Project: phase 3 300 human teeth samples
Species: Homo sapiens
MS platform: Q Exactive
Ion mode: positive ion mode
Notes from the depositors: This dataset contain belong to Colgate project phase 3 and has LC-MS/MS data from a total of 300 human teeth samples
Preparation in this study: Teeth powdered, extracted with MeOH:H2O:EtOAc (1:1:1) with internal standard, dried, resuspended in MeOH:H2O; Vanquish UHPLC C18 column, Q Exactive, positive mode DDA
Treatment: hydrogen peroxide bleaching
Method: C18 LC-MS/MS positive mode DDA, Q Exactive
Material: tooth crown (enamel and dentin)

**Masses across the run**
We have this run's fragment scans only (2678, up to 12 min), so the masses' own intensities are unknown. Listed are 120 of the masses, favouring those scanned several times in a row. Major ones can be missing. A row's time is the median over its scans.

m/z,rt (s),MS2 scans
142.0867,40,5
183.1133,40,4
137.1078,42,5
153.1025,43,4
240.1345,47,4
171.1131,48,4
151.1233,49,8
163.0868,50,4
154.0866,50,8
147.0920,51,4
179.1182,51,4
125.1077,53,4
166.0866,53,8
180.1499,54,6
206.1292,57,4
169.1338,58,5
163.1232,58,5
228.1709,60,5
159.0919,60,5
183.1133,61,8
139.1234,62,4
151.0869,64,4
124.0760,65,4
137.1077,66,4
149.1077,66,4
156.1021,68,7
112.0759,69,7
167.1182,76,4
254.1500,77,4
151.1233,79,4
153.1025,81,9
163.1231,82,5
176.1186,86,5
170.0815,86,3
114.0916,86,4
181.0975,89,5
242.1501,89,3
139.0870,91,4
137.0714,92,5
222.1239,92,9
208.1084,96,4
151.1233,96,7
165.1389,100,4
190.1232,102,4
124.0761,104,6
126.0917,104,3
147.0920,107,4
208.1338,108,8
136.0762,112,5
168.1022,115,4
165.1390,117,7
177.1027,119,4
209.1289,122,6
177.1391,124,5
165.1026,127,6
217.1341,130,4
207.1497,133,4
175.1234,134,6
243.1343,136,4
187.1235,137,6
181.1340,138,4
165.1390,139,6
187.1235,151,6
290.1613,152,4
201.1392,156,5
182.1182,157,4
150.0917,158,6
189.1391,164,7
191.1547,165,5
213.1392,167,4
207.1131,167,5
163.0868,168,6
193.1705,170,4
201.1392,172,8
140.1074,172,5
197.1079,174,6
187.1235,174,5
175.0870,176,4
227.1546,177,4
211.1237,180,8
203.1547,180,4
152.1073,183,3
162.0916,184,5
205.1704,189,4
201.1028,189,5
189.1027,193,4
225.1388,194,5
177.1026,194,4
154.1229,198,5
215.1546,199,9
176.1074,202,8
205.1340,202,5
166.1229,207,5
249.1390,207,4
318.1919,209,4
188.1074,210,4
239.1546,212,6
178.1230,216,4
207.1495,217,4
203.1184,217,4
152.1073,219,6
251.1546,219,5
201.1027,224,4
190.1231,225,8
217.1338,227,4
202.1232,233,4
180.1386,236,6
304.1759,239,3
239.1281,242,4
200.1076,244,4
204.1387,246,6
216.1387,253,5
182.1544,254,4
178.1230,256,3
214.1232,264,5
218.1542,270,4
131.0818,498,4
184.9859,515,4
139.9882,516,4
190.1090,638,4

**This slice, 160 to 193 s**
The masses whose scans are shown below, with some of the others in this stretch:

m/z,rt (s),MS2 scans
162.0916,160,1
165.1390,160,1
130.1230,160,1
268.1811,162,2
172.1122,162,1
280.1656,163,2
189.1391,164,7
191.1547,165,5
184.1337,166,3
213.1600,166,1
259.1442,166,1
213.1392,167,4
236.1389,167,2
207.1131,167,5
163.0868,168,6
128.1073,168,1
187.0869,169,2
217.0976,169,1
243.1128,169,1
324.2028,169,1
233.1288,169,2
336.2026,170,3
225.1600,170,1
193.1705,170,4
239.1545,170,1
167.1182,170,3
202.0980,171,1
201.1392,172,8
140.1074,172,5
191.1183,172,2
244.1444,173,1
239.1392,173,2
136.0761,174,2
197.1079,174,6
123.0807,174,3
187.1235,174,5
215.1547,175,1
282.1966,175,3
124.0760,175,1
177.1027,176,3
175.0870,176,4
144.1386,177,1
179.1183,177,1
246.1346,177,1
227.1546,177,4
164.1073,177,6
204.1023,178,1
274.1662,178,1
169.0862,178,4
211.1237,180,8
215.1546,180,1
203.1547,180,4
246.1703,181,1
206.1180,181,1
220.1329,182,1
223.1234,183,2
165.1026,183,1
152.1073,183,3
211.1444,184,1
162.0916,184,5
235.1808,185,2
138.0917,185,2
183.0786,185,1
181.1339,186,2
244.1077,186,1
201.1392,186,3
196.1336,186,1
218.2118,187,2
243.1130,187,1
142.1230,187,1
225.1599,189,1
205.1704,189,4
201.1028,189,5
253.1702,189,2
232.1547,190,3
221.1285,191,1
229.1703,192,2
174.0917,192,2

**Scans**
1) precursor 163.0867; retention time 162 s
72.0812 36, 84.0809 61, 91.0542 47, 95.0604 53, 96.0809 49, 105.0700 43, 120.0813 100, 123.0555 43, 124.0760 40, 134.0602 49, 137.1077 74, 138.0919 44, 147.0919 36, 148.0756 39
Composition C9H11N2O+; not identified further. Confidence 0.92.
Fragment ions: 134.0602 C8H8NO+ loss of CH3N; 124.0760 C7H10NO+ loss of C2HN; 123.0555 C6H7N2O+ loss of C3H4; 120.0813 C8H10N+ loss of HNCO; 105.0700 C8H9+ loss of CH2N2O; 96.0809 C6H10N+ loss of C3HNO; 95.0604 C5H7N2+ loss of C4H4O; 91.0542 C7H7+ loss of C2H4N2O

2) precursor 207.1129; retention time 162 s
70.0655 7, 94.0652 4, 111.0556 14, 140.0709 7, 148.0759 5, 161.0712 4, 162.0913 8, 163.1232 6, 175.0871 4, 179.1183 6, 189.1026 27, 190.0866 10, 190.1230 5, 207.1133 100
Composition C11H15N2O2+; not identified further. Confidence 0.99.
Fragment ions: 207.1133 C11H15N2O2+ precursor; 190.0866 C11H12NO2+ loss of NH3; 189.1026 C11H13N2O+ loss of H2O; 179.1183 C10H15N2O+ loss of CO; 175.0871 C10H11N2O+ loss of CH4O; 163.1232 C10H15N2+ loss of CO2; 162.0913 C10H12NO+ loss of CH3NO; 161.0712 C9H9N2O+ loss of C2H6O; 148.0759 C9H10NO+ loss of C2H5NO; 140.0709 C7H10NO2+ loss of C4H5N; 111.0556 C5H7N2O+ loss of C6H8O; 94.0652 C6H8N+; 70.0655 C4H8N+

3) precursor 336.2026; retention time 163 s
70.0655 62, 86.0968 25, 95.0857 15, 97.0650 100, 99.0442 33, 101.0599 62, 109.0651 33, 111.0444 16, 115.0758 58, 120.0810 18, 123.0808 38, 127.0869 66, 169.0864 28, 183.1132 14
Composition C15H30NO7+; not identified further. Confidence 0.91.
Fragment ions: 169.0864 C9H13O3+; 123.0808 C8H11O+; 115.0758 C6H11O2+; 111.0444 C6H7O2+; 109.0651 C7H9O+; 101.0599 C5H9O2+; 99.0442 C5H7O2+; 97.0650 C6H9O+; 95.0857 C7H11+

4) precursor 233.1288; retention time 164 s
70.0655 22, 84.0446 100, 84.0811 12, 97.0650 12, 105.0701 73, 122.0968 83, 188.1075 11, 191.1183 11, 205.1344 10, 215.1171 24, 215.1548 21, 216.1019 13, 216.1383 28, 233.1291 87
Ion C13H17N2O2+, likely [M+H]+ of C13H16N2O2; structure open. Confidence 0.84. Class: Carboxylic acids and derivatives.
Fragment ions: 233.1291 C13H17N2O2+ precursor; 216.1019 C13H14NO2+ loss of NH3; 205.1344 C12H17N2O+ loss of CO; 191.1183 C11H15N2O+ loss of C2H2O; 188.1075 C12H14NO+ loss of CH3NO; 122.0968 C8H12N+; 105.0701 C8H9+; 97.0650 C6H9O+; 84.0811 C5H10N+; 84.0446 C4H6NO+; 70.0655 C4H8N+
Ranked candidates for C13H16N2O2 [M+H]+: 5-oxo-N-(2-phenylethyl)pyrrolidine-2-carboxamide, O=C1CCC(C(=O)NCCc2ccccc2)N1, p=0.15; something else, p=0.85

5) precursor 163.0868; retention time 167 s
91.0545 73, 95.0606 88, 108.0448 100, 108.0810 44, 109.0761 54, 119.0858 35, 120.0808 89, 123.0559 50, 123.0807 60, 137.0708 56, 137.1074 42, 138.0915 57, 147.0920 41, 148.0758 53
Composition C9H11N2O+; not identified further. Confidence 0.98.
Fragment ions: 137.0708 C7H9N2O+ loss of C2H2; 123.0807 C8H11O+ loss of CN2; 123.0559 C6H7N2O+ loss of C3H4; 120.0808 C8H10N+ loss of HNCO; 109.0761 C6H9N2+ loss of C3H2O; 108.0810 C7H10N+ loss of C2HNO; 108.0448 C6H6NO+ loss of C3H5N; 95.0606 C5H7N2+ loss of C4H4O; 91.0545 C7H7+ loss of C2H4N2O

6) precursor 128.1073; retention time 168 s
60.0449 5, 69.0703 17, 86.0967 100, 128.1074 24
Composition C7H14NO+; not identified further. Confidence 0.99.
Fragment ions: 128.1074 C7H14NO+ precursor; 86.0967 C5H12N+ loss of C2H2O; 69.0703 C5H9+ loss of C2H5NO; 60.0449 C2H6NO+ loss of C5H8
Ranked candidates for C7H13NO [M+H]+: N-pent-4-enylacetamide, C=CCCCNC(C)=O, p=0.30; N-[(E)-pent-2-en-2-yl]acetamide, CCC=C(C)NC(C)=O, p=0.03; something else, p=0.67

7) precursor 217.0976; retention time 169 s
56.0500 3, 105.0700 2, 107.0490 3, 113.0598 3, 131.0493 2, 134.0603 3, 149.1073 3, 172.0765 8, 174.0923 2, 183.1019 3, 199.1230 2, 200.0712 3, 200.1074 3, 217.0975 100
Ion C12H13N2O2+, likely [M+H]+ of C12H12N2O2; structure open. Confidence 0.85.
Fragment ions: 217.0975 C12H13N2O2+ precursor; 200.0712 C12H10NO2+ loss of NH3; 174.0923 C11H12NO+ loss of HNCO; 172.0765 C11H10NO+ loss of CH3NO; 134.0603 C8H8NO+ loss of C4H5NO; 131.0493 C9H7O+ loss of C3H6N2O; 113.0598 C6H9O2+; 107.0490 C7H7O+; 105.0700 C8H9+; 56.0500 C3H6N+

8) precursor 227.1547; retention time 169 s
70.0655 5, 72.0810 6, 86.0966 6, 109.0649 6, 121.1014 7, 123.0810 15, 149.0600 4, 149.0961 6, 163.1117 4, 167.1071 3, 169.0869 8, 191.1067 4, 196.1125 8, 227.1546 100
Ion C15H19N2+, likely [M+H]+ of C15H18N2; structure open.

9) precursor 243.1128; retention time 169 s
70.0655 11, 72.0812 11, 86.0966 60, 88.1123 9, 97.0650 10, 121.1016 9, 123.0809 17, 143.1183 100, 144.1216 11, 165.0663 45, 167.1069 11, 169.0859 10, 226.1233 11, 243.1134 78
Best ion formula, uncertain: C14H15N2O2+.

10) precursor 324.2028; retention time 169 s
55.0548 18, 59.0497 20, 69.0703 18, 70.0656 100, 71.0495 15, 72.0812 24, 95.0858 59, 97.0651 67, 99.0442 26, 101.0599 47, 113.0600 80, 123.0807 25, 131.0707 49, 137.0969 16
Composition C14H30NO7+; not identified further. Confidence 0.98.
Fragment ions: 137.0969 C9H13O+; 131.0707 C6H11O3+; 123.0807 C8H11O+; 113.0600 C6H9O2+; 101.0599 C5H9O2+; 99.0442 C5H7O2+; 97.0651 C6H9O+; 95.0858 C7H11+; 71.0495 C4H7O+; 69.0703 C5H9+; 59.0497 C3H7O+; 55.0548 C4H7+

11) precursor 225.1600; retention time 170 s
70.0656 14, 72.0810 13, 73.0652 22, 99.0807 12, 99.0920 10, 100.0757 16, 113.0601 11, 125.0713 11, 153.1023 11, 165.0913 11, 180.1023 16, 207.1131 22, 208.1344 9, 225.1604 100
Ion C12H21N2O2+, likely [M+H]+ of C12H20N2O2; structure open. Confidence 0.84.
Fragment ions: 225.1604 C12H21N2O2+ precursor; 208.1344 C12H18NO2+ loss of NH3; 180.1023 C10H14NO2+ loss of C2H7N; 165.0913 C10H13O2+ loss of C2H8N2; 153.1023 C8H13N2O+ loss of C4H8O; 125.0713 C6H9N2O+; 113.0601 C6H9O2+; 100.0757 C5H10NO+; 99.0920 C5H11N2+; 99.0807 C6H11O+; 73.0652 C4H9O+; 72.0810 C4H10N+; 70.0656 C4H8N+

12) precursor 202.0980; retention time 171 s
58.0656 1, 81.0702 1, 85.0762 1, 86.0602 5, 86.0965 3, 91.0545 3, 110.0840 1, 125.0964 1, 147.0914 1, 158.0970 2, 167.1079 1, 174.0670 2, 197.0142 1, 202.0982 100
Precursor ion composition C11H12N3O+; no structure assigned.
Fragment ions: 202.0982 C11H12N3O+ precursor; 174.0670 C9H8N3O+ loss of C2H4; 147.0914 C9H11N2+ loss of C2HNO; 91.0545 C7H7+; 86.0602 C4H8NO+; 81.0702 C6H9+; 58.0656 C3H8N+

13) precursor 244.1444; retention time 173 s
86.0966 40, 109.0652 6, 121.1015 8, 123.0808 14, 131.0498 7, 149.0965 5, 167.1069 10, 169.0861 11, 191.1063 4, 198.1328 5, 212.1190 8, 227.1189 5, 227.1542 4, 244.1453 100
Ranked ion formulas (unconfirmed): C14H18N3O+ 0.80. If right, neutral C14H17N3O, [M+H]+. Under C14H18N3O+: assigned product ions: 227.1189 C14H15N2O+, 212.1190 C13H14N3+, 149.0965 C10H13O+, 131.0498 C9H7O+, 123.0808 C8H11O+, 121.1015 C9H13+, 109.0652 C7H9O+, 86.0966 C5H12N+. Losses from the precursor: NH3 to 227.1189, CH4O to 212.1190.

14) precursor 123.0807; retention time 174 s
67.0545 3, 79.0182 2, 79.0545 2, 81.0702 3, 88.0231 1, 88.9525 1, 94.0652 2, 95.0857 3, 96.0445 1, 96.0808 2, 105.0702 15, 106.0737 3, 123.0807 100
Composition C8H11O+; not identified further. Confidence 1.00.
Fragment ions: 123.0807 C8H11O+ precursor; 105.0702 C8H9+ loss of H2O; 95.0857 C7H11+ loss of CO; 81.0702 C6H9+ loss of C2H2O; 79.0545 C6H7+ loss of C2H4O; 79.0182 C5H3O+ loss of C3H8; 67.0545 C5H7+ loss of C3H4O

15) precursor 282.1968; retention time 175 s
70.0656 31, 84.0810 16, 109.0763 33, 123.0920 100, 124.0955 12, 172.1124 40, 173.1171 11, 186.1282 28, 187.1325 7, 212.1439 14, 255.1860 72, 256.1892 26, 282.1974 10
Composition C18H24N3+; not identified further. Confidence 0.96.
Fragment ions: 282.1974 C18H24N3+ precursor; 255.1860 C17H23N2+ loss of HCN; 212.1439 C15H18N+ loss of C3H6N2; 186.1282 C13H16N+ loss of C5H8N2; 172.1124 C12H14N+; 123.0920 C7H11N2+; 109.0763 C6H9N2+; 84.0810 C5H10N+; 70.0656 C4H8N+

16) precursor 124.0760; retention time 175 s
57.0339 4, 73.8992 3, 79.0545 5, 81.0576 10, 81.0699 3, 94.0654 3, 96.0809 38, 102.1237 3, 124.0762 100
Composition C7H10NO+; not identified further. Confidence 0.91.
Fragment ions: 124.0762 C7H10NO+ precursor; 96.0809 C6H10N+ loss of CO; 94.0654 C6H8N+ loss of CH2O; 81.0699 C6H9+ loss of HNCO; 79.0545 C6H7+ loss of CH3NO; 57.0339 C3H5O+ loss of C4H5N

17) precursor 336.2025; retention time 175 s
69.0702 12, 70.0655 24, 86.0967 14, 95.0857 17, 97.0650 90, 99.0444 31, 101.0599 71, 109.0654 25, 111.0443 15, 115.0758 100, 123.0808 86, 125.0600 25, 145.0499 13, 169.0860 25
Composition C15H30NO7+; not identified further. Confidence 0.98.
Fragment ions: 169.0860 C9H13O3+; 145.0499 C6H9O4+; 125.0600 C7H9O2+; 123.0808 C8H11O+; 115.0758 C6H11O2+; 111.0443 C6H7O2+; 109.0654 C7H9O+; 101.0599 C5H9O2+; 99.0444 C5H7O2+; 97.0650 C6H9O+; 95.0857 C7H11+; 69.0702 C5H9+

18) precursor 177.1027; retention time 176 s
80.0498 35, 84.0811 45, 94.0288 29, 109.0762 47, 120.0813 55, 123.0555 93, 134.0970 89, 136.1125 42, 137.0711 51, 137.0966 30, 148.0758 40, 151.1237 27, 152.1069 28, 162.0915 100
Best ion formula, uncertain: C10H13N2O+. Confidence 0.75.
Fragment ions: 148.0758 C9H10NO+ loss of CH3N; 137.0966 C9H13O+ loss of CN2; 137.0711 C7H9N2O+ loss of C3H4; 134.0970 C9H12N+ loss of HNCO; 123.0555 C6H7N2O+ loss of C4H6; 120.0813 C8H10N+ loss of C2H3NO; 109.0762 C6H9N2+ loss of C4H4O; 94.0288 C5H4NO+ loss of C5H9N; 84.0811 C5H10N+ loss of C5H3NO; 80.0498 C5H6N+ loss of C5H7NO

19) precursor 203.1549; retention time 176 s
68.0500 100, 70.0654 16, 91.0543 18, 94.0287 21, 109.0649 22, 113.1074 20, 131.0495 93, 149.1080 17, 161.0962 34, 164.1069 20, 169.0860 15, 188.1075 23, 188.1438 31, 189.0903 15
Best ion formula, uncertain: C13H19N2+. A better scan would help confirm this.

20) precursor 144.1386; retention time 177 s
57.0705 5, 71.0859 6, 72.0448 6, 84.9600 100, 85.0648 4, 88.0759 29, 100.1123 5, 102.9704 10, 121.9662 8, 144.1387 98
Ion C8H18NO+, likely [M+H]+ of C8H17NO; structure open.

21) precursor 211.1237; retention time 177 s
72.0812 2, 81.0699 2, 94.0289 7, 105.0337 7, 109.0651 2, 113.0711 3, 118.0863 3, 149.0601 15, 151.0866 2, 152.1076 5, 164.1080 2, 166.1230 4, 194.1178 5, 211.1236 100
By mass alone: 118.0863 C5H12NO2+, 81.0699 C6H9+, 72.0812 C4H10N+.

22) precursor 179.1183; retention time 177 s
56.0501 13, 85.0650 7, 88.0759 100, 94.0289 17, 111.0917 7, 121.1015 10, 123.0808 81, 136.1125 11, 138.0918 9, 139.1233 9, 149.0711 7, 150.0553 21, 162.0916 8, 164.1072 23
Best ion formula, uncertain: C10H15N2O+. Confidence 0.85.
Fragment ions: 162.0916 C10H12NO+ loss of NH3; 149.0711 C8H9N2O+ loss of C2H6; 138.0918 C8H12NO+ loss of C2H3N; 136.1125 C9H14N+ loss of HNCO; 123.0808 C8H11O+ loss of C2H4N2; 121.1015 C9H13+ loss of CH2N2O; 111.0917 C6H11N2+ loss of C4H4O; 94.0289 C5H4NO+ loss of C5H11N; 88.0759 C4H10NO+ loss of C6H5N; 85.0650 C5H9O+ loss of C5H6N2; 56.0501 C3H6N+

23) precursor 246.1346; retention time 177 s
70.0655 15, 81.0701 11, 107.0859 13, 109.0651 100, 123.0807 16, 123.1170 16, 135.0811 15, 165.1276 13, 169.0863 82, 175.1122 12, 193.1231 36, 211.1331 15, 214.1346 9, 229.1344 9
Ion C11H20NO5+, likely [M+NH4]+ of C11H16O5; structure open. Confidence 0.95.
Fragment ions: 169.0863 C9H13O3+ loss of C2H7NO2; 135.0811 C9H11O+; 123.1170 C9H15+; 123.0807 C8H11O+; 109.0651 C7H9O+; 107.0859 C8H11+; 81.0701 C6H9+

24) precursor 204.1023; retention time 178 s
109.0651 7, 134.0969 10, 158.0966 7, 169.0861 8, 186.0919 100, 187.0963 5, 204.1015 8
Ion C12H14NO2+, likely [M+H]+ of C12H13NO2; structure open. Confidence 0.76.
Fragment ions: 204.1015 C12H14NO2+ precursor; 186.0919 C12H12NO+ loss of H2O; 158.0966 C11H12N+ loss of CH2O2; 134.0969 C9H12N+ loss of C3H2O2; 109.0651 C7H9O+ loss of C5H5NO
Ranked candidates for C12H13NO2 [M+H]+: 3-[(phenylamino)methylidene]pentane-2,4-dione, CC(=O)C(=CNc1ccccc1)C(C)=O, p=0.25; something else, p=0.75

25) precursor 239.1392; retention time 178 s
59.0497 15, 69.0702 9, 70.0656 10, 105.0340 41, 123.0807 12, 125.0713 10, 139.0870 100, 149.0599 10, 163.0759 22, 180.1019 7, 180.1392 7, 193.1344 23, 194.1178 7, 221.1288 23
Ion C12H19N2O3+, likely [M+H]+ of C12H18N2O3; structure open. Confidence 0.84.
Fragment ions: 221.1288 C12H17N2O2+ loss of H2O; 194.1178 C11H16NO2+ loss of CH3NO; 193.1344 C11H17N2O+ loss of CH2O2; 180.1392 C11H18NO+ loss of CHNO2; 180.1019 C10H14NO2+ loss of C2H5NO; 163.0759 C10H11O2+ loss of C2H8N2O; 149.0599 C9H9O2+ loss of C3H10N2O; 139.0870 C7H11N2O+; 125.0713 C6H9N2O+; 123.0807 C8H11O+; 105.0340 C7H5O+; 70.0656 C4H8N+; 69.0702 C5H9+; 59.0497 C3H7O+

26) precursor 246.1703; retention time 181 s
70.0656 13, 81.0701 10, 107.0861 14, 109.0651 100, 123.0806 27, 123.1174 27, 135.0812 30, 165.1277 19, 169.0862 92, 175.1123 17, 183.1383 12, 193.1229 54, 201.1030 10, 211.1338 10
Ranked ion formulas (unconfirmed): C12H24NO4+ 0.89. Under C12H24NO4+: peaks explained: 211.1338 C12H19O3+, 193.1229 C12H17O2+, 183.1383 C11H19O2+, 175.1123 C12H15O+, 169.0862 C9H13O3+, 165.1277 C11H17O+, 135.0812 C9H11O+, 123.1174 C9H15+, 123.0806 C8H11O+, 109.0651 C7H9O+, 107.0861 C8H11+, 81.0701 C6H9+, 70.0656 C4H8N+.

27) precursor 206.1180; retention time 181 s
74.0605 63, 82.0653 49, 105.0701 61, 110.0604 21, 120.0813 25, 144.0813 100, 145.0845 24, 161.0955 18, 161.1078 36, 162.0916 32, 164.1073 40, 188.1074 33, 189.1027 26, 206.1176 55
Composition C12H16NO2+; not identified further. Confidence 0.99.
Fragment ions: 206.1176 C12H16NO2+ precursor; 188.1074 C12H14NO+ loss of H2O; 164.1073 C10H14NO+ loss of C2H2O; 162.0916 C10H12NO+ loss of C2H4O; 161.0955 C11H13O+ loss of CH3NO; 144.0813 C10H10N+ loss of C2H6O2; 120.0813 C8H10N+ loss of C4H6O2; 110.0604 C6H8NO+ loss of C6H8O; 105.0701 C8H9+; 82.0653 C5H8N+; 74.0605 C3H8NO+

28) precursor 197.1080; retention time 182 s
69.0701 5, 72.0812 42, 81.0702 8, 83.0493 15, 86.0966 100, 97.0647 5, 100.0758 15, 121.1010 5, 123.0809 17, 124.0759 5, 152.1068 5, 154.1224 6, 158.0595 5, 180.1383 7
Best ion formula, uncertain: C13H13N2+. This ion alone may not settle the call.

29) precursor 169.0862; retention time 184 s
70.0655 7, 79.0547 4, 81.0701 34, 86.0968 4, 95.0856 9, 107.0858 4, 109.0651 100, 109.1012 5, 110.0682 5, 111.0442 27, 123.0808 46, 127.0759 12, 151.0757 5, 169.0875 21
Composition C9H13O3+; not identified further. Confidence 1.00.
Fragment ions: 169.0875 C9H13O3+ precursor; 151.0757 C9H11O2+ loss of H2O; 127.0759 C7H11O2+ loss of C2H2O; 123.0808 C8H11O+ loss of CH2O2; 111.0442 C6H7O2+ loss of C3H6O; 109.0651 C7H9O+ loss of C2H4O2; 107.0858 C8H11+ loss of CH2O3; 95.0856 C7H11+ loss of C2H2O3; 81.0701 C6H9+ loss of C3H4O3; 79.0547 C6H7+ loss of C3H6O3

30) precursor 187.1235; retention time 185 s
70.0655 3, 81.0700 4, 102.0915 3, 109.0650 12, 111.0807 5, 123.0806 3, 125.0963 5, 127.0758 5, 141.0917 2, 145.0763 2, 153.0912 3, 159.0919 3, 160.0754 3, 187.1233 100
Best ion formula, uncertain: C12H15N2+. This ion alone may not settle the call.

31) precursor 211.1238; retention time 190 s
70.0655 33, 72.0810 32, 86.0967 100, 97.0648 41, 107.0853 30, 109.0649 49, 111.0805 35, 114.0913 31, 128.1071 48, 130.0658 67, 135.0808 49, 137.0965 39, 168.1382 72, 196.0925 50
Best ion formula, uncertain: C14H15N2+. A better scan would help confirm this. Much of the strong signal is not assigned to this ion.

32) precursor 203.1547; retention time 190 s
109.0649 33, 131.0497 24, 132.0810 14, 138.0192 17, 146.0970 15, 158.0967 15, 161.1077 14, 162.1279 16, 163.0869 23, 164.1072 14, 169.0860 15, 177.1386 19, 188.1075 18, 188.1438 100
Best ion formula, uncertain: C13H19N2+. A better scan would help confirm this.

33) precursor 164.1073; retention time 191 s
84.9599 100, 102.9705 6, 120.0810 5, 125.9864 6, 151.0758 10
Composition C10H14NO+; not identified further. A better scan would help confirm this. Much of the strong signal is not assigned to this ion.

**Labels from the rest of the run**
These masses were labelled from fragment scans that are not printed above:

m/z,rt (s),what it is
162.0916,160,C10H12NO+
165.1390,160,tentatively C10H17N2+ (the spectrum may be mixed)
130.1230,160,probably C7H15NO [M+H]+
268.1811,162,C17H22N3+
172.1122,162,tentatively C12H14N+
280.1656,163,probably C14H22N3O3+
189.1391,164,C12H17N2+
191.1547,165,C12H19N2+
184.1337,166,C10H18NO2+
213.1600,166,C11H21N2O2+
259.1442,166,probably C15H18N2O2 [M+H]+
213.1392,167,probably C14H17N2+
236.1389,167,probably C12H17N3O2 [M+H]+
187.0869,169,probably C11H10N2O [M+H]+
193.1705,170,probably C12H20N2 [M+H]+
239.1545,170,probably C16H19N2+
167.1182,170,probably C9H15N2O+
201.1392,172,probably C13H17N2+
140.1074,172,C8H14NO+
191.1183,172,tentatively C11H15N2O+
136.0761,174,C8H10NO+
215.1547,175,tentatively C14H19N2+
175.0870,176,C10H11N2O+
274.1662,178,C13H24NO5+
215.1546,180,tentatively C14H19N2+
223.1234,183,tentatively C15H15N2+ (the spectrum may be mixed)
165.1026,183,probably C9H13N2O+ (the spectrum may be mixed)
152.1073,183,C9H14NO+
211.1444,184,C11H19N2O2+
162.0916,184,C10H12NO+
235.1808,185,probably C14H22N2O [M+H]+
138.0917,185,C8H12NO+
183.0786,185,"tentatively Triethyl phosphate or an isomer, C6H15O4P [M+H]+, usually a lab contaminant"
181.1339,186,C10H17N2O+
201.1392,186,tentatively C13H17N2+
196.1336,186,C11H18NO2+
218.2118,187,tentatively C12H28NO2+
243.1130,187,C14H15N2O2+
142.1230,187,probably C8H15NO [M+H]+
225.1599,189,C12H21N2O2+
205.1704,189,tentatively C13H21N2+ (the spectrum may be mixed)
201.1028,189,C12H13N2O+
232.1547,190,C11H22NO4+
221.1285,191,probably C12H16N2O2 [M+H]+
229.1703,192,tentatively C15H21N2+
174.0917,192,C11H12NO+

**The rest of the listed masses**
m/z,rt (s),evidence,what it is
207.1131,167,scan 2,C11H15N2O2+
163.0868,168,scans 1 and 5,C9H11N2O+
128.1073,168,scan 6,C7H14NO+
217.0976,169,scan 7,probably C12H12N2O2 [M+H]+
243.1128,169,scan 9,tentatively C14H15N2O2+
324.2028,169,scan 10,C14H30NO7+
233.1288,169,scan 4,probably C13H16N2O2 [M+H]+
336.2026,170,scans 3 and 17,C15H30NO7+
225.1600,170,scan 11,probably C12H20N2O2 [M+H]+
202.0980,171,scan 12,C11H12N3O+
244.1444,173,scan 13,not assigned
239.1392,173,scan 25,probably C12H18N2O3 [M+H]+
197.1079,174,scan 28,tentatively C13H13N2+
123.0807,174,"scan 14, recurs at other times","C8H11O+ (perhaps background, or a peak's tail)"
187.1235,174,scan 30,tentatively C12H15N2+
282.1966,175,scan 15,C18H24N3+
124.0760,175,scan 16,C7H10NO+
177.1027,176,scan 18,tentatively C10H13N2O+
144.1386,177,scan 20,probably C8H17NO [M+H]+
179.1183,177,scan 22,tentatively C10H15N2O+
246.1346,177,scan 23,probably C11H16O5 [M+NH4]+
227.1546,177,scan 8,probably C15H18N2 [M+H]+
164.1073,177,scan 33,probably C10H14NO+ (the spectrum may be mixed)
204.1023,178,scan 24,probably C12H13NO2 [M+H]+
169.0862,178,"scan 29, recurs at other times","C9H13O3+ (perhaps background, or a peak's tail)"
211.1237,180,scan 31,tentatively C14H15N2+ (the spectrum may be mixed)
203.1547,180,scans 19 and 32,tentatively C13H19N2+
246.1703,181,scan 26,not assigned
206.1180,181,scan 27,C12H16NO2+
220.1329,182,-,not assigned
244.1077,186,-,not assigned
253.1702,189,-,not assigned